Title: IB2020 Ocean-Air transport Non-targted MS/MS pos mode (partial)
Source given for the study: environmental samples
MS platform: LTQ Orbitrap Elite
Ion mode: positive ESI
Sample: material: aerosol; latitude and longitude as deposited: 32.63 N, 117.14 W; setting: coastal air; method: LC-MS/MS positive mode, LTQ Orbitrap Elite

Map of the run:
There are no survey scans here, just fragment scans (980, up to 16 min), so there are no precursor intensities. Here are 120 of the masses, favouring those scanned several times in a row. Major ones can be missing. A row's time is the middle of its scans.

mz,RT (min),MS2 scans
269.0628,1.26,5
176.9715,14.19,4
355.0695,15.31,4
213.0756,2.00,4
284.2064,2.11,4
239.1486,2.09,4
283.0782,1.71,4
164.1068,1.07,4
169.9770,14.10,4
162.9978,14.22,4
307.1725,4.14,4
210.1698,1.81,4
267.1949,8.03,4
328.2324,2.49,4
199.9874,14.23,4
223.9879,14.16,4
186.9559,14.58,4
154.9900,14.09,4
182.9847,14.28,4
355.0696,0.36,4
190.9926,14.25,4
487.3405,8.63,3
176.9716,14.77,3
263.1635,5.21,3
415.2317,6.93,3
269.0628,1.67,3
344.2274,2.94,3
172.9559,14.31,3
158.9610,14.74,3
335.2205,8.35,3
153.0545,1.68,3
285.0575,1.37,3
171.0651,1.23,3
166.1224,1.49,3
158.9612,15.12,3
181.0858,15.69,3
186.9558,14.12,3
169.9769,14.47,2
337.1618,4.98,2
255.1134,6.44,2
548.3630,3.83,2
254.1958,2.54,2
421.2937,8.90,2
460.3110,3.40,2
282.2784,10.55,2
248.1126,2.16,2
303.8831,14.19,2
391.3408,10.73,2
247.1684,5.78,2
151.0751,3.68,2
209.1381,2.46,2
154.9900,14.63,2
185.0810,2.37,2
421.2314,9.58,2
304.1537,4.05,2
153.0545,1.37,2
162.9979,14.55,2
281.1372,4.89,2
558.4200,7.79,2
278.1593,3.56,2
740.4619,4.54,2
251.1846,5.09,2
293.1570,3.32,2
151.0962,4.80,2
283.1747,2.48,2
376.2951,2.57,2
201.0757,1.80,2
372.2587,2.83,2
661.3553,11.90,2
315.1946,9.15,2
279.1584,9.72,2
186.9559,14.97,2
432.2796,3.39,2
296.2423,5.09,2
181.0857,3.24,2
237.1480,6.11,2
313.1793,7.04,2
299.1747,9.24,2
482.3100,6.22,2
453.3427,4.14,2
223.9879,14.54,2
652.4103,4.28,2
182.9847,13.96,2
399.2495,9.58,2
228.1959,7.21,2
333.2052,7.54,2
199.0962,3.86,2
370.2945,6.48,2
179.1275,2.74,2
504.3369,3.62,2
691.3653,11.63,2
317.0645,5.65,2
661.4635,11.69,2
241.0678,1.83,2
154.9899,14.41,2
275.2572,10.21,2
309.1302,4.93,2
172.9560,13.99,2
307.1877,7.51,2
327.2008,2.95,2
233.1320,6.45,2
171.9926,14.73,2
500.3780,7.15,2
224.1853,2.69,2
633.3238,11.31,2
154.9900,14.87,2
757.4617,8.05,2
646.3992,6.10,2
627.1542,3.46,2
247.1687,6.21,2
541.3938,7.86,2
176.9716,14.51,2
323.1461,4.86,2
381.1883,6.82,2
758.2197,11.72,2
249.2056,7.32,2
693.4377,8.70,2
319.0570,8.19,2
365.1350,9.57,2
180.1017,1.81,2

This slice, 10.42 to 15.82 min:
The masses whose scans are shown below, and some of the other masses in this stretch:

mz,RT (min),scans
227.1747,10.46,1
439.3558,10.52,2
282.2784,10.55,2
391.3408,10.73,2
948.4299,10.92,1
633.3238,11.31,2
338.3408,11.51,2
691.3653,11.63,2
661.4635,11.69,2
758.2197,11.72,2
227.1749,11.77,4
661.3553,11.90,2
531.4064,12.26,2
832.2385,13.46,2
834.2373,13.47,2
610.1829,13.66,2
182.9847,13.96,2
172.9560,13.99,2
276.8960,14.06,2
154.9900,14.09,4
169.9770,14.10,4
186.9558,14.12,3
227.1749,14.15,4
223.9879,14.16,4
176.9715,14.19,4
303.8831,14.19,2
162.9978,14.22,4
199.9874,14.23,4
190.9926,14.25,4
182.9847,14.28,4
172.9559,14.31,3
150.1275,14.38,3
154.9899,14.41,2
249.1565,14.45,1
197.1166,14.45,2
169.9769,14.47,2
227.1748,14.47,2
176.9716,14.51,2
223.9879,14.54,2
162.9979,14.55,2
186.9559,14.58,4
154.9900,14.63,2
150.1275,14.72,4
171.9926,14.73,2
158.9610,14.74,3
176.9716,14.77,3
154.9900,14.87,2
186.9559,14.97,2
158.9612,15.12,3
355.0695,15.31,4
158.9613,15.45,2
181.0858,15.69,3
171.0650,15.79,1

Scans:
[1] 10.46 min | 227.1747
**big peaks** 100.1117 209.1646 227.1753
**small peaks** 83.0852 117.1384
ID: Ion formula C12H23N2O2+; adduct and structure open. (p = 1.00).
Fragment ions:
m/z 100.1117 C6H14N+
m/z 209.1646 C12H21N2O+ loss of H2O
m/z 227.1753 C12H23N2O2+ (precursor)

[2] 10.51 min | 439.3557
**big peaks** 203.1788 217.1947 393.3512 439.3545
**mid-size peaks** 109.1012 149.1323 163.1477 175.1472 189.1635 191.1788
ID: Ion formula C30H47O2+; adduct and structure open. (p = 1.00).
Fragment ions:
m/z 109.1012 C8H13+
m/z 149.1323 C11H17+
m/z 163.1477 C12H19+
m/z 175.1472 C13H19+
m/z 189.1635 C14H21+
m/z 191.1788 C14H23+
m/z 203.1788 C15H23+
m/z 217.1947 C16H25+
m/z 393.3512 C29H45+ loss of CH2O2
m/z 439.3545 C30H47O2+ (precursor)

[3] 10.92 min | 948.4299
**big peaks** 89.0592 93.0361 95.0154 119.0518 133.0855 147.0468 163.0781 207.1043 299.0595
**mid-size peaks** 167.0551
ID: Small ions: 133.0855 C6H13O3+, 89.0592 C4H9O2+. Possible markers: 133.0855 (polyethylene glycol unit), 89.0592 (polyethylene glycol unit).

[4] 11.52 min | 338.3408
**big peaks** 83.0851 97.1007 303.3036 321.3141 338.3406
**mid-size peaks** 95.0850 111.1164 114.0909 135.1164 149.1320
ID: C22H43NO, seen as [M+H]+: FA 22:1 amide.
Fragment ions:
m/z 83.0851 C6H11+
m/z 95.0850 C7H11+
m/z 97.1007 C7H13+
m/z 111.1164 C8H15+
m/z 114.0909 C6H12NO+
m/z 135.1164 C10H15+
m/z 149.1320 C11H17+
m/z 303.3036 C22H39+ loss of H2O + NH3
m/z 321.3141 C22H41O+ loss of NH3
m/z 338.3406 C22H44NO+ (precursor)

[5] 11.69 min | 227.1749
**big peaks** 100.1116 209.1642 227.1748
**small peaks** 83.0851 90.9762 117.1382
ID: Ion formula C12H23N2O2+; adduct and structure open. (p = 1.00).
Fragment ions:
m/z 100.1116 C6H14N+
m/z 209.1642 C12H21N2O+ loss of H2O
m/z 227.1748 C12H23N2O2+ (precursor)

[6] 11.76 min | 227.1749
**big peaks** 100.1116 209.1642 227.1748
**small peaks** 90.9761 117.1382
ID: Likely formula C12H22N2O2 ([M+H]+, ion C12H23N2O2+). (p = 0.85).
Possible structures for C12H22N2O2 [M+H]+ (probability):
1,8-diazacyclotetradecane-2,7-dione, O=C1CCCCC(=O)NCCCCCCN1: 0.38
none of these: 0.62
Fragment ions:
m/z 100.1116 C6H14N+
m/z 209.1642 C12H21N2O+ loss of H2O
m/z 227.1748 C12H23N2O2+ (precursor)

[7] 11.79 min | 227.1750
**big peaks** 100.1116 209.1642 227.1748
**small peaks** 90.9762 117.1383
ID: Ion formula C12H23N2O2+; adduct and structure open. (p = 1.00).
Fragment ions:
m/z 100.1116 C6H14N+
m/z 209.1642 C12H21N2O+ loss of H2O
m/z 227.1748 C12H23N2O2+ (precursor)

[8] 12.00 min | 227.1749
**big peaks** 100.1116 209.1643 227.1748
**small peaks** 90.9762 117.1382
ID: Ion formula C12H23N2O2+; adduct and structure open. (p = 1.00).
Fragment ions:
m/z 100.1116 C6H14N+
m/z 209.1643 C12H21N2O+ loss of H2O
m/z 227.1748 C12H23N2O2+ (precursor)

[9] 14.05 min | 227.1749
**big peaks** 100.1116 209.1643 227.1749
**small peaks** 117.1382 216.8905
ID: Ion formula C12H23N2O2+; adduct and structure open. (p = 1.00).
Fragment ions:
m/z 100.1116 C6H14N+
m/z 209.1643 C12H21N2O+ loss of H2O
m/z 227.1749 C12H23N2O2+ (precursor)

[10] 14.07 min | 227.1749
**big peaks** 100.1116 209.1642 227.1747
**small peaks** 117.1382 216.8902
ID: Ion formula C12H23N2O2+; adduct and structure open. (p = 1.00).
Fragment ions:
m/z 100.1116 C6H14N+
m/z 209.1642 C12H21N2O+ loss of H2O
m/z 227.1747 C12H23N2O2+ (precursor)

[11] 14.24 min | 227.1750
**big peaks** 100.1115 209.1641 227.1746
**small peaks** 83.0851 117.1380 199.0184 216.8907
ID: Ion formula C12H23N2O2+; adduct and structure open. (p = 1.00).
Fragment ions:
m/z 100.1115 C6H14N+
m/z 209.1641 C12H21N2O+ loss of H2O
m/z 227.1746 C12H23N2O2+ (precursor)

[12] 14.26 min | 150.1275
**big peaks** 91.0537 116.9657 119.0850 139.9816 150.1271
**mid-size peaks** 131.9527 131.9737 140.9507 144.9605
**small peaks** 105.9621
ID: Ion formula C10H16N+; adduct and structure open. (p = 1.00).
Fragment ions:
m/z 91.0537 C7H7+ loss of C3H9N
m/z 119.0850 C9H11+ loss of CH5N
m/z 150.1271 C10H16N+ (precursor)

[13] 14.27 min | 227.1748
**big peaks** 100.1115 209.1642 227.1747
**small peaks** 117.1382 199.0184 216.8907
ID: Likely formula C12H22N2O2 ([M+H]+, ion C12H23N2O2+). (p = 0.84).
Possible structures for C12H22N2O2 [M+H]+ (probability):
1,8-diazacyclotetradecane-2,7-dione, O=C1CCCCC(=O)NCCCCCCN1: 0.43
none of these: 0.57
Fragment ions:
m/z 100.1115 C6H14N+
m/z 209.1642 C12H21N2O+ loss of H2O
m/z 227.1747 C12H23N2O2+ (precursor)

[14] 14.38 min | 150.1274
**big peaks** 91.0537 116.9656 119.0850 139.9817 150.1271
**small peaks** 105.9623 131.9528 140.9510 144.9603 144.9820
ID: Ion formula C10H16N+; adduct and structure open. (p = 1.00).
Fragment ions:
m/z 91.0537 C7H7+ loss of C3H9N
m/z 119.0850 C9H11+ loss of CH5N
m/z 150.1271 C10H16N+ (precursor)

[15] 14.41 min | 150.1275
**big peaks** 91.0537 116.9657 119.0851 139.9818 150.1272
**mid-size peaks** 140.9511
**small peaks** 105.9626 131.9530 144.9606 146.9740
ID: Ion formula C10H16N+; adduct and structure open. (p = 1.00).
Fragment ions:
m/z 91.0537 C7H7+ loss of C3H9N
m/z 119.0851 C9H11+ loss of CH5N
m/z 150.1272 C10H16N+ (precursor)

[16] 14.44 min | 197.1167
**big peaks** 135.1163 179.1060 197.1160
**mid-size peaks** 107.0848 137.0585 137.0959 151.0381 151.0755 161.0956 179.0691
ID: Tentative: Loliolide (C11H16O3, [M+H]+), CC1(C)CC(O)CC2(C)OC(=O)C=C12, or a close isomer.
Fragment ions:
m/z 107.0848 C8H11+ loss of C3H6O3
m/z 135.1163 C10H15+ loss of CH2O3
m/z 137.0585 C8H9O2+ loss of C3H8O
m/z 137.0959 C9H13O+ loss of C2H4O2
m/z 151.0755 C9H11O2+ loss of C2H6O
m/z 161.0956 C11H13O+ loss of 2 H2O
m/z 179.1060 C11H15O2+ loss of H2O
m/z 197.1160 C11H17O3+ (precursor)

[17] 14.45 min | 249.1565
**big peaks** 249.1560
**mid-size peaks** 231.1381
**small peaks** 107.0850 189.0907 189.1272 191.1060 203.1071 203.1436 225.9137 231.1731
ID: Ion formula C12H22N2NaO2+; adduct and structure open. Another ion of the same compound would help confirm this.

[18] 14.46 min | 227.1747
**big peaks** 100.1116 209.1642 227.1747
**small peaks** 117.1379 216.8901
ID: Ion formula C12H23N2O2+; adduct and structure open. (p = 1.00).
Fragment ions:
m/z 100.1116 C6H14N+
m/z 209.1642 C12H21N2O+ loss of H2O
m/z 227.1747 C12H23N2O2+ (precursor)

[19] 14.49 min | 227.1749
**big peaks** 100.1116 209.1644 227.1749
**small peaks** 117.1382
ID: Ion formula C12H23N2O2+; adduct and structure open. (p = 1.00).
Fragment ions:
m/z 100.1116 C6H14N+
m/z 209.1644 C12H21N2O+ loss of H2O
m/z 227.1749 C12H23N2O2+ (precursor)

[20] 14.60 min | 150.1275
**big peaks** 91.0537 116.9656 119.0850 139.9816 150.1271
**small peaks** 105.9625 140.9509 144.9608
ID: Ion formula C10H16N+; adduct and structure open. (p = 1.00).
Fragment ions:
m/z 91.0537 C7H7+ loss of C3H9N
m/z 119.0850 C9H11+ loss of CH5N
m/z 150.1271 C10H16N+ (precursor)

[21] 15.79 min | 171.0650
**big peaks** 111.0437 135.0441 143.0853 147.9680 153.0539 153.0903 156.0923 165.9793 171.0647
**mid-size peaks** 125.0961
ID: Best ion formula, uncertain: C8H11O4+. Another ion of the same compound would help confirm this.

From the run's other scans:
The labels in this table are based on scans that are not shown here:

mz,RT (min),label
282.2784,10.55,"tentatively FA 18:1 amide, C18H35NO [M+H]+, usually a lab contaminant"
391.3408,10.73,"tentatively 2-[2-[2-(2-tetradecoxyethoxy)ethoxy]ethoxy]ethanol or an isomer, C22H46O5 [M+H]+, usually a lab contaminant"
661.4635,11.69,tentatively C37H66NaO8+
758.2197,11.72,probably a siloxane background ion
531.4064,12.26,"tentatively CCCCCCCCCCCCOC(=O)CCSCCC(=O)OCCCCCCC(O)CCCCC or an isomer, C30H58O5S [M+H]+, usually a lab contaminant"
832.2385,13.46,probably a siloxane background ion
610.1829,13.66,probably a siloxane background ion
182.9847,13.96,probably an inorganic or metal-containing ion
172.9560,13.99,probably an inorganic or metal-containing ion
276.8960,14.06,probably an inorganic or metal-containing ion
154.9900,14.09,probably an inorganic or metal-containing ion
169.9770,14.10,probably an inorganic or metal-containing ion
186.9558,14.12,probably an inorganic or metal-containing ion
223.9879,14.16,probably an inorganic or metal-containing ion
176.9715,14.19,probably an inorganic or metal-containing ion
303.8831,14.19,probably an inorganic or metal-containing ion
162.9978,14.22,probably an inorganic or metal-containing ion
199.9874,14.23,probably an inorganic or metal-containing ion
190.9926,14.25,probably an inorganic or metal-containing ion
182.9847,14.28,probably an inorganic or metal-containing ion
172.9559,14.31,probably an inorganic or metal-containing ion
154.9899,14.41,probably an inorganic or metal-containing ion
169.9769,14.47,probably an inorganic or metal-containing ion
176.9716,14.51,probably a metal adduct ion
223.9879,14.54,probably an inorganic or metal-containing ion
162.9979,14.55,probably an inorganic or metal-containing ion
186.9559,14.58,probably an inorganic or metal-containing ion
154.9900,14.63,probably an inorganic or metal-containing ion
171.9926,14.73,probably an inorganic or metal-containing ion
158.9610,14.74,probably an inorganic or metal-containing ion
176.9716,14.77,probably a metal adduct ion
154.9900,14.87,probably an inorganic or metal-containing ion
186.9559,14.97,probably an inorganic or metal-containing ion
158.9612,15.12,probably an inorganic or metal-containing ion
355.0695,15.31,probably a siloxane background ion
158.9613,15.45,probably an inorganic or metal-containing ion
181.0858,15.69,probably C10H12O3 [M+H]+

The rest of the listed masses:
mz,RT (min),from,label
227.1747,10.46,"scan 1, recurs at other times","C12H23N2O2+ (perhaps background, or a peak's tail)"
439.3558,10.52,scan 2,C30H47O2+
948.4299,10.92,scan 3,unassigned
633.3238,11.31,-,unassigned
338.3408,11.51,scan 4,"putatively FA 22:1 amide, C22H43NO [M+H]+, usually a lab contaminant"
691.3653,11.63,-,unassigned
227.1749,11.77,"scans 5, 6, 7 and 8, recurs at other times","probably C12H22N2O2 [M+H]+ (perhaps background, or a peak's tail)"
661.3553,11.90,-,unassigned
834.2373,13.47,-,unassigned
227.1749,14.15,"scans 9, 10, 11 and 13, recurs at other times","probably C12H22N2O2 [M+H]+ (perhaps background, or a peak's tail)"
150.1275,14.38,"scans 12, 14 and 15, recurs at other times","C10H16N+ (perhaps background, or a peak's tail)"
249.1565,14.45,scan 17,probably C12H22N2NaO2+
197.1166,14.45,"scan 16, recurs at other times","tentatively Loliolide or an isomer, C11H16O3 [M+H]+ (perhaps background, or a peak's tail)"
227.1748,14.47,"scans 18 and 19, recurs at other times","C12H23N2O2+ (perhaps background, or a peak's tail)"
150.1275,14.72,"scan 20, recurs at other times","C10H16N+ (perhaps background, or a peak's tail)"
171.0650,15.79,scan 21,tentatively C8H11O4+